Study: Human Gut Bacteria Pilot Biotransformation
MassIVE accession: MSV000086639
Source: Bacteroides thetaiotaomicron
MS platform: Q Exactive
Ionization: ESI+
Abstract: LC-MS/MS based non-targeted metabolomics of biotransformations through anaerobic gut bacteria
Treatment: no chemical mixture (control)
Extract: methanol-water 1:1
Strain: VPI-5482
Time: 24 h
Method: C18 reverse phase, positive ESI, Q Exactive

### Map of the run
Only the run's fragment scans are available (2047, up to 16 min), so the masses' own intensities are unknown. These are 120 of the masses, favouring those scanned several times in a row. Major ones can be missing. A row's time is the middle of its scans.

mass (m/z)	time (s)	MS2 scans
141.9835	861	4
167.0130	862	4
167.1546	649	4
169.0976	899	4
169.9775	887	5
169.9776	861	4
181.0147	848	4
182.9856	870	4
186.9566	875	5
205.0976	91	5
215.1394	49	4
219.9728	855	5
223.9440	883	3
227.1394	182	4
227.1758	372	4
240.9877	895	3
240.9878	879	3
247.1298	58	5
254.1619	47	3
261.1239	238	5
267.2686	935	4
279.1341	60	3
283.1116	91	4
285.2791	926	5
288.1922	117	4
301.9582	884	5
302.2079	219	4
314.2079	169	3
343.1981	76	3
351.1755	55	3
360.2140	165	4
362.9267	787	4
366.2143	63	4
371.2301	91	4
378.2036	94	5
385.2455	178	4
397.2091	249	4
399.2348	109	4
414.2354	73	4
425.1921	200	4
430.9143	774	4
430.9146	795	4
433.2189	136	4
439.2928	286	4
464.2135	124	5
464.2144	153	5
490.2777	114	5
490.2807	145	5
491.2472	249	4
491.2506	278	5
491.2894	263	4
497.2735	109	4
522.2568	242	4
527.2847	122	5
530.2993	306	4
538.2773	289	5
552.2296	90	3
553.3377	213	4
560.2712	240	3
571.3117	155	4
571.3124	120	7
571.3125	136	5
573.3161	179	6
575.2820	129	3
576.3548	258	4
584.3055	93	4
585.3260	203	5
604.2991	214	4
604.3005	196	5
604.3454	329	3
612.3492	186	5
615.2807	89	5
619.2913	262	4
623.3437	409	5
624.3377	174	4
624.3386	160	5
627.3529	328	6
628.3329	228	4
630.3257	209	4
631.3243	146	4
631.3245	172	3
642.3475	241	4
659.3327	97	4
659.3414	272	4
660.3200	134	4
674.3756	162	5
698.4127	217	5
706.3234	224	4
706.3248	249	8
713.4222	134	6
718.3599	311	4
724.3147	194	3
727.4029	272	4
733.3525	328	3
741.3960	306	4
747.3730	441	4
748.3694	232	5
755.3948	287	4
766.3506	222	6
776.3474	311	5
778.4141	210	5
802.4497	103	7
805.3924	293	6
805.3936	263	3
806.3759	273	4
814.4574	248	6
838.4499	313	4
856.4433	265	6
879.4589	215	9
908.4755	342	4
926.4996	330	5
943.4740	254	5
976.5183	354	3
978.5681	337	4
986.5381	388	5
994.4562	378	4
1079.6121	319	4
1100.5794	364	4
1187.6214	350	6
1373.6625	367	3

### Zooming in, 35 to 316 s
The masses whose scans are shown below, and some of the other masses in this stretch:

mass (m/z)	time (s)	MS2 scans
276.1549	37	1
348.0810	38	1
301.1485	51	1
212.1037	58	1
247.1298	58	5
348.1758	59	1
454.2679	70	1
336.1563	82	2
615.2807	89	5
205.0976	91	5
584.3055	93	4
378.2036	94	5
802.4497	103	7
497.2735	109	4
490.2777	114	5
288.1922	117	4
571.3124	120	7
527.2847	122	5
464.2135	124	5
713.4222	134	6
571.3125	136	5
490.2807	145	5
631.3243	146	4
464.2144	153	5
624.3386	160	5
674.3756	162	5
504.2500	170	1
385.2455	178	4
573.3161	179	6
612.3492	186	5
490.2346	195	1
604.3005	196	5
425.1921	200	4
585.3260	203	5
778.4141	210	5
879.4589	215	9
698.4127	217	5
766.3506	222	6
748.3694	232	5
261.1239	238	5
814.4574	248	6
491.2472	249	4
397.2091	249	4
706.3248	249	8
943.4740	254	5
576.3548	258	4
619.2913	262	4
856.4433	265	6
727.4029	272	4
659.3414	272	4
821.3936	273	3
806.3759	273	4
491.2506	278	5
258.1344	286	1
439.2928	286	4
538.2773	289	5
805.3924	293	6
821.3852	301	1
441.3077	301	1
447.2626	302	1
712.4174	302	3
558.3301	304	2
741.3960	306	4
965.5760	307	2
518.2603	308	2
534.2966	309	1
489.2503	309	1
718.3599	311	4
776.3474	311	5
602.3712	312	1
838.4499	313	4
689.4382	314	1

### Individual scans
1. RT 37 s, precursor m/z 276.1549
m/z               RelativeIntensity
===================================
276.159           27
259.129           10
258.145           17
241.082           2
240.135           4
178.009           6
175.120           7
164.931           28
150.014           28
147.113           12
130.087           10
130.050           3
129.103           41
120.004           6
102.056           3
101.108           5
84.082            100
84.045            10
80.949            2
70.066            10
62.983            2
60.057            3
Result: C11H22N3O5+; most likely C11H21N3O5 as [M+H]+. No structure assigned. (p = 0.95). Likely class: Carboxylic acids and derivatives.
Fragment ions: 70.066 C4H8N+; 84.045 C4H6NO+; 84.082 C5H10N+; 101.108 C5H13N2+; 129.103 C6H13N2O+; 130.087 C6H12NO2+; 147.113 C6H15N2O2+; 240.135 C11H18N3O3+ loss of 2 H2O; 258.145 C11H20N3O4+ loss of H2O; 259.129 C11H19N2O5+ loss of NH3; 276.159 C11H22N3O5+ precursor
Possible structures for C11H21N3O5 [M+H]+ (probability): H-Glu-Lys-OH, NCCCCC(NC(=O)C(N)CCC(=O)O)C(=O)O, p=0.44; gamma-Glutamyllysine, NCCCCC(NC(=O)CCC(N)C(=O)O)C(=O)O, p=0.20; lysylglutamic acid, NCCCCC(N)C(=O)NC(CCC(=O)O)C(=O)O, p=0.11; something else, p=0.25

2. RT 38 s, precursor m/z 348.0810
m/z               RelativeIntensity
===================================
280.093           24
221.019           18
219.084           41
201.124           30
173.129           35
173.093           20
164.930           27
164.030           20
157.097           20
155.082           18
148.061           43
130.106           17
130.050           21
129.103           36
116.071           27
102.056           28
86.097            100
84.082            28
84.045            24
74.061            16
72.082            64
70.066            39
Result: Low-mass fragments fit 173.093 C7H13N2O3+, 157.097 C7H13N2O2+, 155.082 C7H11N2O2+, 148.061 C5H10NO4+, 130.050 C5H8NO3+, 129.103 C6H13N2O+, 116.071 C5H10NO2+, 102.056 C4H8NO2+, 86.097 C5H12N+, 84.082 C5H10N+, 84.045 C4H6NO+, 74.061 C3H8NO+.

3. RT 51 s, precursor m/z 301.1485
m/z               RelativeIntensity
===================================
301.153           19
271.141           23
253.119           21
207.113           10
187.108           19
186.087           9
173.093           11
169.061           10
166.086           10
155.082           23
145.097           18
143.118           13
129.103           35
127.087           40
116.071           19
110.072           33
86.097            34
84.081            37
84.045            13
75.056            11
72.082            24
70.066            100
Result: Low-mass fragments fit 173.093 C7H13N2O3+, 145.097 C6H13N2O2+, 143.118 C7H15N2O+, 129.103 C6H13N2O+, 127.087 C6H11N2O+, 116.071 C5H10NO2+, 110.072 C5H8N3+, 86.097 C5H12N+, 84.081 C5H10N+, 84.045 C4H6NO+, 75.056 C2H7N2O+, 72.082 C4H10N+.

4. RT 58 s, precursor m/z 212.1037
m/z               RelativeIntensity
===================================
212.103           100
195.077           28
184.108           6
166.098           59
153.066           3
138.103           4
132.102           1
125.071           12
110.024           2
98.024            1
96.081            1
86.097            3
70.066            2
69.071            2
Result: C9H14N3O3+; most likely C9H13N3O3 as [M+H]+. No structure assigned. (p = 0.72). Likely class: Carboxylic acids and derivatives.
Fragment ions: 70.066 C4H8N+; 86.097 C5H12N+; 125.071 C6H9N2O+ loss of C3H5NO2; 138.103 C7H12N3+ loss of C2H2O3; 153.066 C7H9N2O2+ loss of C2H5NO; 166.098 C8H12N3O+ loss of CH2O2; 184.108 C8H14N3O2+ loss of CO; 195.077 C9H11N2O3+ loss of NH3; 212.103 C9H14N3O3+ precursor

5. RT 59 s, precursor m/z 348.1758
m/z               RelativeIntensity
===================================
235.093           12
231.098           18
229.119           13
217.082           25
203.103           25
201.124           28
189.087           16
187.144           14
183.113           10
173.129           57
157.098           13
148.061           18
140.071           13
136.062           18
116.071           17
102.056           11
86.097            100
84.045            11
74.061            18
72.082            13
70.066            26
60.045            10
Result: C14H26N3O7+; most likely C14H25N3O7 as [M+H]+. No structure assigned. (p = 0.98). Likely class: Polypeptides.
Fragment ions: 60.045 C2H6NO+; 70.066 C4H8N+; 72.082 C4H10N+; 74.061 C3H8NO+; 84.045 C4H6NO+; 86.097 C5H12N+; 102.056 C4H8NO2+; 116.071 C5H10NO2+; 140.071 C7H10NO2+; 148.061 C5H10NO4+; 157.098 C7H13N2O2+; 173.129 C8H17N2O2+; 183.113 C9H15N2O2+; 187.144 C9H19N2O2+; 189.087 C7H13N2O4+; 201.124 C9H17N2O3+; 203.103 C8H15N2O4+; 217.082 C8H13N2O5+; 229.119 C10H17N2O4+; 231.098 C9H15N2O5+; 235.093 C8H15N2O6+
Possible structures for C14H25N3O7 [M+H]+ (probability): Leu-Ser-Glu, CC(C)CC(N)C(=O)NC(CO)C(=O)NC(CCC(=O)O)C(=O)O, p=0.14; something else, p=0.86

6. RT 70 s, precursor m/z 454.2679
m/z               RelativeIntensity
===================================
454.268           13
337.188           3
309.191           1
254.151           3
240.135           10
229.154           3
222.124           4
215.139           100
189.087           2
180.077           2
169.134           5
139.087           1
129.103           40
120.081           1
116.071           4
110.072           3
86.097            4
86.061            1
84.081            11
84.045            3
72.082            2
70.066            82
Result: The ion is C21H36N5O6+. (p = 0.99). Likely class: Polypeptides.
Fragment ions: 70.066 C4H8N+; 84.081 C5H10N+; 86.097 C5H12N+; 116.071 C5H10NO2+; 129.103 C6H13N2O+; 169.134 C9H17N2O+; 215.139 C10H19N2O3+; 240.135 C11H18N3O3+; 454.268 C21H36N5O6+ precursor

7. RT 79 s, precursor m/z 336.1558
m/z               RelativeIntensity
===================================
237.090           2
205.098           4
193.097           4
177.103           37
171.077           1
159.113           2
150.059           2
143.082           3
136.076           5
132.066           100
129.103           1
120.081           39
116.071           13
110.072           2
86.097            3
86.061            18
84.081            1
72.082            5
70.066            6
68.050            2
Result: C16H22N3O5+; most likely C16H21N3O5 as [M+H]+. No structure assigned. (p = 0.98). Likely class: Carboxylic acids and derivatives.
Fragment ions: 70.066 C4H8N+; 72.082 C4H10N+; 86.061 C4H8NO+; 116.071 C5H10NO2+; 120.081 C8H10N+; 132.066 C5H10NO3+; 136.076 C8H10NO+; 177.103 C10H13N2O+; 193.097 C10H13N2O2+
Possible structures for C16H21N3O5 [M+H]+ (probability): NCC(=O)NC(Cc1ccccc1)C(=O)N1CC(O)CC1C(=O)O (in silico), p=0.13; NC(Cc1ccccc1)C(=O)NCC(=O)N1CC(O)CC1C(=O)O (in silico), p=0.08; something else, p=0.79

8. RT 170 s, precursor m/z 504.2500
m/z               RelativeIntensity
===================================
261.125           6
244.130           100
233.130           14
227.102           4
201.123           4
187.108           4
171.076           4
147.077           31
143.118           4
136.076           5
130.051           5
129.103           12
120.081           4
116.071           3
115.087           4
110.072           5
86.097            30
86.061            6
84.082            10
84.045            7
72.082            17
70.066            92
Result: Low-mass fragments fit 147.077 C5H11N2O3+, 136.076 C8H10NO+, 129.103 C6H13N2O+, 110.072 C5H8N3+, 86.097 C5H12N+, 86.061 C4H8NO+, 84.082 C5H10N+, 84.045 C4H6NO+, 72.082 C4H10N+.

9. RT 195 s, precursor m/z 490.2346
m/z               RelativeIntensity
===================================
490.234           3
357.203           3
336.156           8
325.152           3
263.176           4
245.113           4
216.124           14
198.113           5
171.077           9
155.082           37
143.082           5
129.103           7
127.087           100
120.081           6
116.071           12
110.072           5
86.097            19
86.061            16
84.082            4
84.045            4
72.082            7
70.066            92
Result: Low-mass fragments fit 171.077 C7H11N2O3+, 155.082 C7H11N2O2+, 129.103 C6H13N2O+, 127.087 C6H11N2O+, 120.081 C8H10N+, 116.071 C5H10NO2+, 86.097 C5H12N+, 86.061 C4H8NO+.

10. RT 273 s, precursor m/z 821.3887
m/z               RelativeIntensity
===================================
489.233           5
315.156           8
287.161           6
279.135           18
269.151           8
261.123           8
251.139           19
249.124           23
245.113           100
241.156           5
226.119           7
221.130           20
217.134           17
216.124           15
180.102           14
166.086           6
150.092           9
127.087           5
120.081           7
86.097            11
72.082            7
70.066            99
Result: Ion formula probably C37H57N8O11S+. This spectrum alone may not be enough to confirm it. (p = 0.54).
Fragment ions: 70.066 C4H8N+; 72.082 C4H10N+; 86.097 C5H12N+; 120.081 C8H10N+; 127.087 C6H11N2O+; 150.092 C9H12NO+; 166.086 C9H12NO2+; 216.124 C10H18NO4+; 217.134 C13H17N2O+; 226.119 C10H16N3O3+; 245.113 C10H17N2O5+

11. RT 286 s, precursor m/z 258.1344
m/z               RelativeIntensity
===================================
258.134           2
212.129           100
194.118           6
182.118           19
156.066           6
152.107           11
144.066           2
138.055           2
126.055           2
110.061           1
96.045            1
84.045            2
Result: C12H20NO5+; most likely C12H19NO5 as [M+H]+. No structure assigned. (p = 0.93). Likely class: Carboxylic acids and derivatives.
Fragment ions: 152.107 C9H14NO+; 156.066 C7H10NO3+; 182.118 C10H16NO2+ loss of C2H4O3; 194.118 C11H16NO2+ loss of CH2O2 + H2O; 212.129 C11H18NO3+ loss of CH2O2; 258.134 C12H20NO5+ precursor

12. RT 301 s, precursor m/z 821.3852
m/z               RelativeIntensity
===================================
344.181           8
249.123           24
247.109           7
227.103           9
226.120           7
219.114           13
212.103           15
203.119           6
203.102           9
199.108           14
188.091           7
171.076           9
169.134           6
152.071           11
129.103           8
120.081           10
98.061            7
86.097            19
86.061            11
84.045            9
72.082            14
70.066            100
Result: Low-mass fragments fit 171.076 C7H11N2O3+, 169.134 C9H17N2O+, 152.071 C8H10NO2+, 129.103 C6H13N2O+, 120.081 C8H10N+, 98.061 C5H8NO+, 86.097 C5H12N+, 86.061 C4H8NO+, 84.045 C4H6NO+.

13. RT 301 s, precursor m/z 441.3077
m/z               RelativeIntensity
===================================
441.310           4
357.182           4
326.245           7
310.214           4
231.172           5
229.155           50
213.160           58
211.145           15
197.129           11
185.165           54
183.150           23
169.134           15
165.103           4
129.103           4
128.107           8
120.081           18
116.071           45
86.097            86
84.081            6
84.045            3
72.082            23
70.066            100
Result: C22H41N4O5+; most likely C22H40N4O5 as [M+H]+. No structure assigned. (p = 0.97).
Fragment ions: 70.066 C4H8N+; 72.082 C4H10N+; 84.081 C5H10N+; 86.097 C5H12N+; 116.071 C5H10NO2+; 120.081 C8H10N+; 128.107 C7H14NO+; 169.134 C9H17N2O+; 183.150 C10H19N2O+; 185.165 C10H21N2O+; 197.129 C10H17N2O2+; 211.145 C11H19N2O2+; 213.160 C11H21N2O2+; 229.155 C11H21N2O3+; 310.214 C16H28N3O3+; 326.245 C17H32N3O3+; 441.310 C22H41N4O5+ precursor

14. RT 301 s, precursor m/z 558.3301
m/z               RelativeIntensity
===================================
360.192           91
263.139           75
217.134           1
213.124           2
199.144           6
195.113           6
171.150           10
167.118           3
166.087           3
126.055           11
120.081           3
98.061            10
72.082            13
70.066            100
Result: [M+H]+ of C29H43N5O6; probably CC(C)C(N)C(=O)NC(C(=O)N1CCCC1C(=O)N1CCCC1C(=O)NC(Cc1ccccc1)C(=O)O)C(C)C or a near isomer. (p = 0.77). Likely class: Polypeptides.
Fragment ions: 70.066 C4H8N+; 72.082 C4H10N+; 98.061 C5H8NO+; 126.055 C6H8NO2+; 171.150 C9H19N2O+; 195.113 C10H15N2O2+; 199.144 C10H19N2O2+; 263.139 C14H19N2O3+; 360.192 C19H26N3O4+

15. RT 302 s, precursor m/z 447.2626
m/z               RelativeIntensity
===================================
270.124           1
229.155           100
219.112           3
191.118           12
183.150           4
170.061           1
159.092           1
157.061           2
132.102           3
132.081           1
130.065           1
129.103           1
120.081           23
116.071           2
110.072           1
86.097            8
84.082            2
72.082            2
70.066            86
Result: C23H35N4O5+; most likely C23H34N4O5 as [M+H]+. No structure assigned. (p = 0.93). Likely class: Polypeptides.
Fragment ions: 70.066 C4H8N+; 86.097 C5H12N+; 120.081 C8H10N+; 183.150 C10H19N2O+; 191.118 C11H15N2O+; 229.155 C11H21N2O3+

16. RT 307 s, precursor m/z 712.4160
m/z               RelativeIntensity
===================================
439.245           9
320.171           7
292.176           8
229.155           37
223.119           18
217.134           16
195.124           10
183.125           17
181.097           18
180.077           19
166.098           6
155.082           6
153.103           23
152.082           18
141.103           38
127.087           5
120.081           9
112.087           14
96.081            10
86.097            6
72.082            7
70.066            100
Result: Low-mass fragments fit 166.098 C8H12N3O+, 155.082 C7H11N2O2+, 153.103 C8H13N2O+, 152.082 C7H10N3O+, 141.103 C7H13N2O+, 127.087 C6H11N2O+, 120.081 C8H10N+, 112.087 C5H10N3+, 96.081 C6H10N+, 86.097 C5H12N+.

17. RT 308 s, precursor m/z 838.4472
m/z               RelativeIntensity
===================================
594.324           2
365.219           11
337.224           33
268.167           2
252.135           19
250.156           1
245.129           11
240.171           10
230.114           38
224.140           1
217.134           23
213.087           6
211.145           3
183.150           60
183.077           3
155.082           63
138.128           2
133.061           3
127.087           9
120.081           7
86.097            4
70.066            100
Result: Tentatively CCC(C)C(NC(=O)C1CCCN1C(=O)CNC(=O)C1CCCN1C(=O)C(Cc1ccccc1)NC(=O)C1CCCN1)C(=O)N1CCCC1C(=O)NC(CC(N)=O)C(=O)O or a related isomer (C41H59N9O10, [M+H]+). (p = 0.51). Likely class: Peptidomimetics.
Fragment ions: 70.066 C4H8N+; 86.097 C5H12N+; 120.081 C8H10N+; 127.087 C6H11N2O+; 155.082 C7H11N2O2+; 183.150 C10H19N2O+; 213.087 C9H13N2O4+; 217.134 C13H17N2O+; 230.114 C9H16N3O4+; 240.171 C12H22N3O2+; 245.129 C14H17N2O2+; 252.135 C12H18N3O3+
Possible structures for C41H59N9O10 [M+H]+ (probability): CCC(C)C(NC(=O)C1CCCN1C(=O)CNC(=O)C1CCCN1C(=O)C(Cc1ccccc1)NC(=O)C1CCCN1)C(=O)N1CCCC1C(=O)NC(CC(N)=O)C(=O)O, p=0.42; CC(C)CC(NC(=O)C1CCCN1C(=O)CNC(=O)C1CCCN1C(=O)C(Cc1ccccc1)NC(=O)C1CCCN1)C(=O)N1CCCC1C(=O)NC(CC(N)=O)C(=O)O (in silico), p=0.03; something else, p=0.55

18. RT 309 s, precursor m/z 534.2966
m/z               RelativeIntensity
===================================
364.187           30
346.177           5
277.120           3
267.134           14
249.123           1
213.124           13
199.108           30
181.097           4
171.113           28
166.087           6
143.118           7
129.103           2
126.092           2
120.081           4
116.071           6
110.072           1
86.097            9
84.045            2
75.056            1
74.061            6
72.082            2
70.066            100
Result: Low-mass fragments fit 171.113 C8H15N2O2+, 166.087 C9H12NO2+, 143.118 C7H15N2O+, 116.071 C5H10NO2+, 86.097 C5H12N+.

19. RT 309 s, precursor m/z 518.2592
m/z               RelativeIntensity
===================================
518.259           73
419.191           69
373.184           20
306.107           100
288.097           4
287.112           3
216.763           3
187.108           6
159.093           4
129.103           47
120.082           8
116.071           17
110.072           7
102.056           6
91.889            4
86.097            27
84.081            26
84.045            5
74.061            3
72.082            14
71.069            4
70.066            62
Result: C23H37N5NaO7+; most likely C23H37N5O7 as [M+Na]+. No structure assigned. A better scan would help confirm this. (p = 0.73).
Fragment ions: 70.066 C4H8N+; 72.082 C4H10N+; 84.045 C4H6NO+; 84.081 C5H10N+; 86.097 C5H12N+; 102.056 C4H8NO2+; 110.072 C5H8N3+; 116.071 C5H10NO2+; 120.082 C8H10N+; 129.103 C6H13N2O+; 187.108 C8H15N2O3+; 306.107 C12H17N3NaO5+; 419.191 C18H28N4NaO6+ loss of C5H9NO; 518.259 C23H37N5NaO7+ precursor
Possible structures for C23H37N5O7 [M+Na]+ (probability): CCC(C)C(NC(=O)C1CCCN1C(=O)CNC(=O)C1CCC(=O)N1)C(=O)NC(C(=O)O)C(C)C (in silico), p=0.11; CC(C)CC(NC(=O)C1CCCN1C(=O)CNC(=O)C1CCC(=O)N1)C(=O)NC(C(=O)O)C(C)C (in silico), p=0.05; something else, p=0.84

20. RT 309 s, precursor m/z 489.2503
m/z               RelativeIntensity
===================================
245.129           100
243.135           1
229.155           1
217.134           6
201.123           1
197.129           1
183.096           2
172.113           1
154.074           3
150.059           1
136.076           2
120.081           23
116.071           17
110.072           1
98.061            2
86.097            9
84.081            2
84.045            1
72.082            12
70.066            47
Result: The ion is C28H33N4O4+. (p = 1.00). Likely class: Carboxylic acids and derivatives.
Fragment ions: 70.066 C4H8N+; 72.082 C4H10N+; 86.097 C5H12N+; 116.071 C5H10NO2+; 120.081 C8H10N+; 217.134 C13H17N2O+; 245.129 C14H17N2O2+

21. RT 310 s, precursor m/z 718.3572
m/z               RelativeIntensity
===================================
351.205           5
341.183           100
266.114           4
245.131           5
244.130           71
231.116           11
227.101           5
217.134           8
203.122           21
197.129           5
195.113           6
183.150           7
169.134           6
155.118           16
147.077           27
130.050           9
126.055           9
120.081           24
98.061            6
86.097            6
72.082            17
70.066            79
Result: Tentatively CSCCC(NC(=O)C(N)C(C)C)C(=O)NC(Cc1ccccc1)C(=O)N1CCCC1C(=O)N1CCCC1C(=O)NC(CCC(N)=O)C(=O)O or a related isomer (C34H51N7O8S, [M+H]+). (p = 0.58). Likely class: Polypeptides.
Fragment ions: 70.066 C4H8N+; 72.082 C4H10N+; 86.097 C5H12N+; 98.061 C5H8NO+; 120.081 C8H10N+; 126.055 C6H8NO2+; 130.050 C5H8NO3+; 147.077 C5H11N2O3+; 155.118 C8H15N2O+; 169.134 C9H17N2O+; 183.150 C10H19N2O+; 195.113 C10H15N2O2+; 197.129 C10H17N2O2+; 203.122 C9H19N2OS+; 217.134 C13H17N2O+; 231.116 C10H19N2O2S+; 244.130 C10H18N3O4+; 341.183 C15H25N4O5+

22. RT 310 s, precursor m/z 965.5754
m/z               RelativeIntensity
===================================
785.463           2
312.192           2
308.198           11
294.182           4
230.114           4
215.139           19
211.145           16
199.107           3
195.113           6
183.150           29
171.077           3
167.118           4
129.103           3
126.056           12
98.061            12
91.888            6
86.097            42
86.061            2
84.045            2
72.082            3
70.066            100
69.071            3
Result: Low-mass fragments fit 126.056 C6H8NO2+, 98.061 C5H8NO+, 86.097 C5H12N+.

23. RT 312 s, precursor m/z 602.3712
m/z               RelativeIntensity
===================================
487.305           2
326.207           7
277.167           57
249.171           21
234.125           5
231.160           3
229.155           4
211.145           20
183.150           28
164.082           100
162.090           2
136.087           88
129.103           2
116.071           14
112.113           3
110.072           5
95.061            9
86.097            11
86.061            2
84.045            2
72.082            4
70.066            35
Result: Low-mass fragments fit 136.087 C7H10N3+, 116.071 C5H10NO2+, 95.061 C5H7N2+, 86.097 C5H12N+. Ranked ion formulas (unconfirmed): C35H48N5O4+, score 0.11.

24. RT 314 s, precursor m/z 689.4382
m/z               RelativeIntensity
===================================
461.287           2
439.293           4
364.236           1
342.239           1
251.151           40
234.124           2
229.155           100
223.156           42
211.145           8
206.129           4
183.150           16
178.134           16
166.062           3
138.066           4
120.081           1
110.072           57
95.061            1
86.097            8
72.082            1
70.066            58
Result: Tentatively CC(C)CC(NC(=O)C1CCCN1C(=O)C(CC(C)C)NC(=O)C1CCCN1C(=O)C(CC(C)C)NC(=O)C(N)Cc1cnc[nH]1)C(=O)O or a related isomer (C34H56N8O7, [M+H]+). (p = 0.51).
Fragment ions: 70.066 C4H8N+; 86.097 C5H12N+; 110.072 C5H8N3+; 138.066 C6H8N3O+; 178.134 C10H16N3+; 183.150 C10H19N2O+; 206.129 C11H16N3O+; 211.145 C11H19N2O2+; 223.156 C11H19N4O+; 229.155 C11H21N2O3+; 251.151 C12H19N4O2+
Possible structures for C34H56N8O7 [M+H]+ (probability): CC(C)CC(NC(=O)C1CCCN1C(=O)C(CC(C)C)NC(=O)C1CCCN1C(=O)C(CC(C)C)NC(=O)C(N)Cc1cnc[nH]1)C(=O)O, p=0.31; CC(C)CC(N)C(=O)NC(Cc1cnc[nH]1)C(=O)NC(CC(C)C)C(=O)N1CCCC1C(=O)NC(CC(C)C)C(=O)N1CCCC1C(=O)O, p=0.04; something else, p=0.65

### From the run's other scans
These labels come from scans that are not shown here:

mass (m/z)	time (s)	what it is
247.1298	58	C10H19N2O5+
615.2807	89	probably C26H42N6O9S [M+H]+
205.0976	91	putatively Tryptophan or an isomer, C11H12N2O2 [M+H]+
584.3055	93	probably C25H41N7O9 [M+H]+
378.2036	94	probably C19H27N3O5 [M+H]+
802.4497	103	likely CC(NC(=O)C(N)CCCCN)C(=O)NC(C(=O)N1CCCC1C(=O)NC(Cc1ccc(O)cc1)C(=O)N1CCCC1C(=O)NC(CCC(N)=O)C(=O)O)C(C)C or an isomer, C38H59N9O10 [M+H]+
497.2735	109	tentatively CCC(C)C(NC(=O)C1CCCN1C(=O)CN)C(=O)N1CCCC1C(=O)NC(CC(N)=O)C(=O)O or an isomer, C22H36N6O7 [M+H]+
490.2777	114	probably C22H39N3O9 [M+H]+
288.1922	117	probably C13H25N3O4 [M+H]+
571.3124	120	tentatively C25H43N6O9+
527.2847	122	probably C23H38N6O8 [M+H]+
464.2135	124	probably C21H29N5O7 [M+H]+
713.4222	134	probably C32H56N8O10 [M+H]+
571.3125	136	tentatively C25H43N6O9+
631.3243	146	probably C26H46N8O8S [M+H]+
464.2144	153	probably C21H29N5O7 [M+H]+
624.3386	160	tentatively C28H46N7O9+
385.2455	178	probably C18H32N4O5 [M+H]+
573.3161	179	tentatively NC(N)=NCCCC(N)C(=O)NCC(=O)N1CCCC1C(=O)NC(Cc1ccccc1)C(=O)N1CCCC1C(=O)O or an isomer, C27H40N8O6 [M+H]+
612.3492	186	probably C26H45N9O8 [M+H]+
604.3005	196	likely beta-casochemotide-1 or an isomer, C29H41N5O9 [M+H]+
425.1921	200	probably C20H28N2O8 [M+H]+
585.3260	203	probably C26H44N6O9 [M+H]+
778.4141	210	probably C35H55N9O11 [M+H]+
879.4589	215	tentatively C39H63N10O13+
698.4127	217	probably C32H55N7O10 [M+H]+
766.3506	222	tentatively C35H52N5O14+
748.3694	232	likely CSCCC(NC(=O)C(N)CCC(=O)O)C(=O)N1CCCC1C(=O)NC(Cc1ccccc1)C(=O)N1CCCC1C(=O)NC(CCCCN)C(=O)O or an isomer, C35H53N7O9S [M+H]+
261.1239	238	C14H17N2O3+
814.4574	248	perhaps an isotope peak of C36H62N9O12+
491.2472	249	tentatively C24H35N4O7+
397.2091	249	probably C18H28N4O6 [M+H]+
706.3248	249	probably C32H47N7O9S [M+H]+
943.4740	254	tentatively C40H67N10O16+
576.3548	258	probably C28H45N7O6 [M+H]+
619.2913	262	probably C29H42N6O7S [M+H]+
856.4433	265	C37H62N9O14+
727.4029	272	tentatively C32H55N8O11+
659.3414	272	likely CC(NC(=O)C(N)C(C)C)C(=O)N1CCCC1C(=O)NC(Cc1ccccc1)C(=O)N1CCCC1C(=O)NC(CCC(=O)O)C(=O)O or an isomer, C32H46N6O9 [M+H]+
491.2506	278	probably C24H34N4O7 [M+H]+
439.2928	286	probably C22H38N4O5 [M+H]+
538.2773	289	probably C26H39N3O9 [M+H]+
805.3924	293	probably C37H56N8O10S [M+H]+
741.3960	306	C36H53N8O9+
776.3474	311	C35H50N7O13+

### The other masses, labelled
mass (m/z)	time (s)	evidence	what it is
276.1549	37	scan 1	probably C11H21N3O5 [M+H]+
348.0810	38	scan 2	unknown
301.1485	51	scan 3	unknown
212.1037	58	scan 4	probably C9H13N3O3 [M+H]+
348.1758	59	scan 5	probably C14H25N3O7 [M+H]+
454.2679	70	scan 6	C21H36N5O6+
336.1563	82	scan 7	probably C16H21N3O5 [M+H]+
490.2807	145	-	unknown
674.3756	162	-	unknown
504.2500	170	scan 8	unknown
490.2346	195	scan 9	unknown
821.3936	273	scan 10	tentatively C37H57N8O11S+
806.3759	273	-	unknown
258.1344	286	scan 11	probably C12H19NO5 [M+H]+
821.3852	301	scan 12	unknown
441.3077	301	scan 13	probably C22H40N4O5 [M+H]+
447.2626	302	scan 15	probably C23H34N4O5 [M+H]+
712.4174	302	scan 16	unknown
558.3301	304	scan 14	likely CC(C)C(N)C(=O)NC(C(=O)N1CCCC1C(=O)N1CCCC1C(=O)NC(Cc1ccccc1)C(=O)O)C(C)C or an isomer, C29H43N5O6 [M+H]+
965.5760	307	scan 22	unknown
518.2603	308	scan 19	probably C23H37N5O7 [M+Na]+
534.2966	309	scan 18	unknown
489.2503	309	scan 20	C28H33N4O4+
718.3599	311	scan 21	tentatively CSCCC(NC(=O)C(N)C(C)C)C(=O)NC(Cc1ccccc1)C(=O)N1CCCC1C(=O)N1CCCC1C(=O)NC(CCC(N)=O)C(=O)O or an isomer, C34H51N7O8S [M+H]+
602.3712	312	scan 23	unknown
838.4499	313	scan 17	tentatively CCC(C)C(NC(=O)C1CCCN1C(=O)CNC(=O)C1CCCN1C(=O)C(Cc1ccccc1)NC(=O)C1CCCN1)C(=O)N1CCCC1C(=O)NC(CC(N)=O)C(=O)O or an isomer, C41H59N9O10 [M+H]+
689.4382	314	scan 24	tentatively CC(C)CC(NC(=O)C1CCCN1C(=O)C(CC(C)C)NC(=O)C1CCCN1C(=O)C(CC(C)C)NC(=O)C(N)Cc1cnc[nH]1)C(=O)O or an isomer, C34H56N8O7 [M+H]+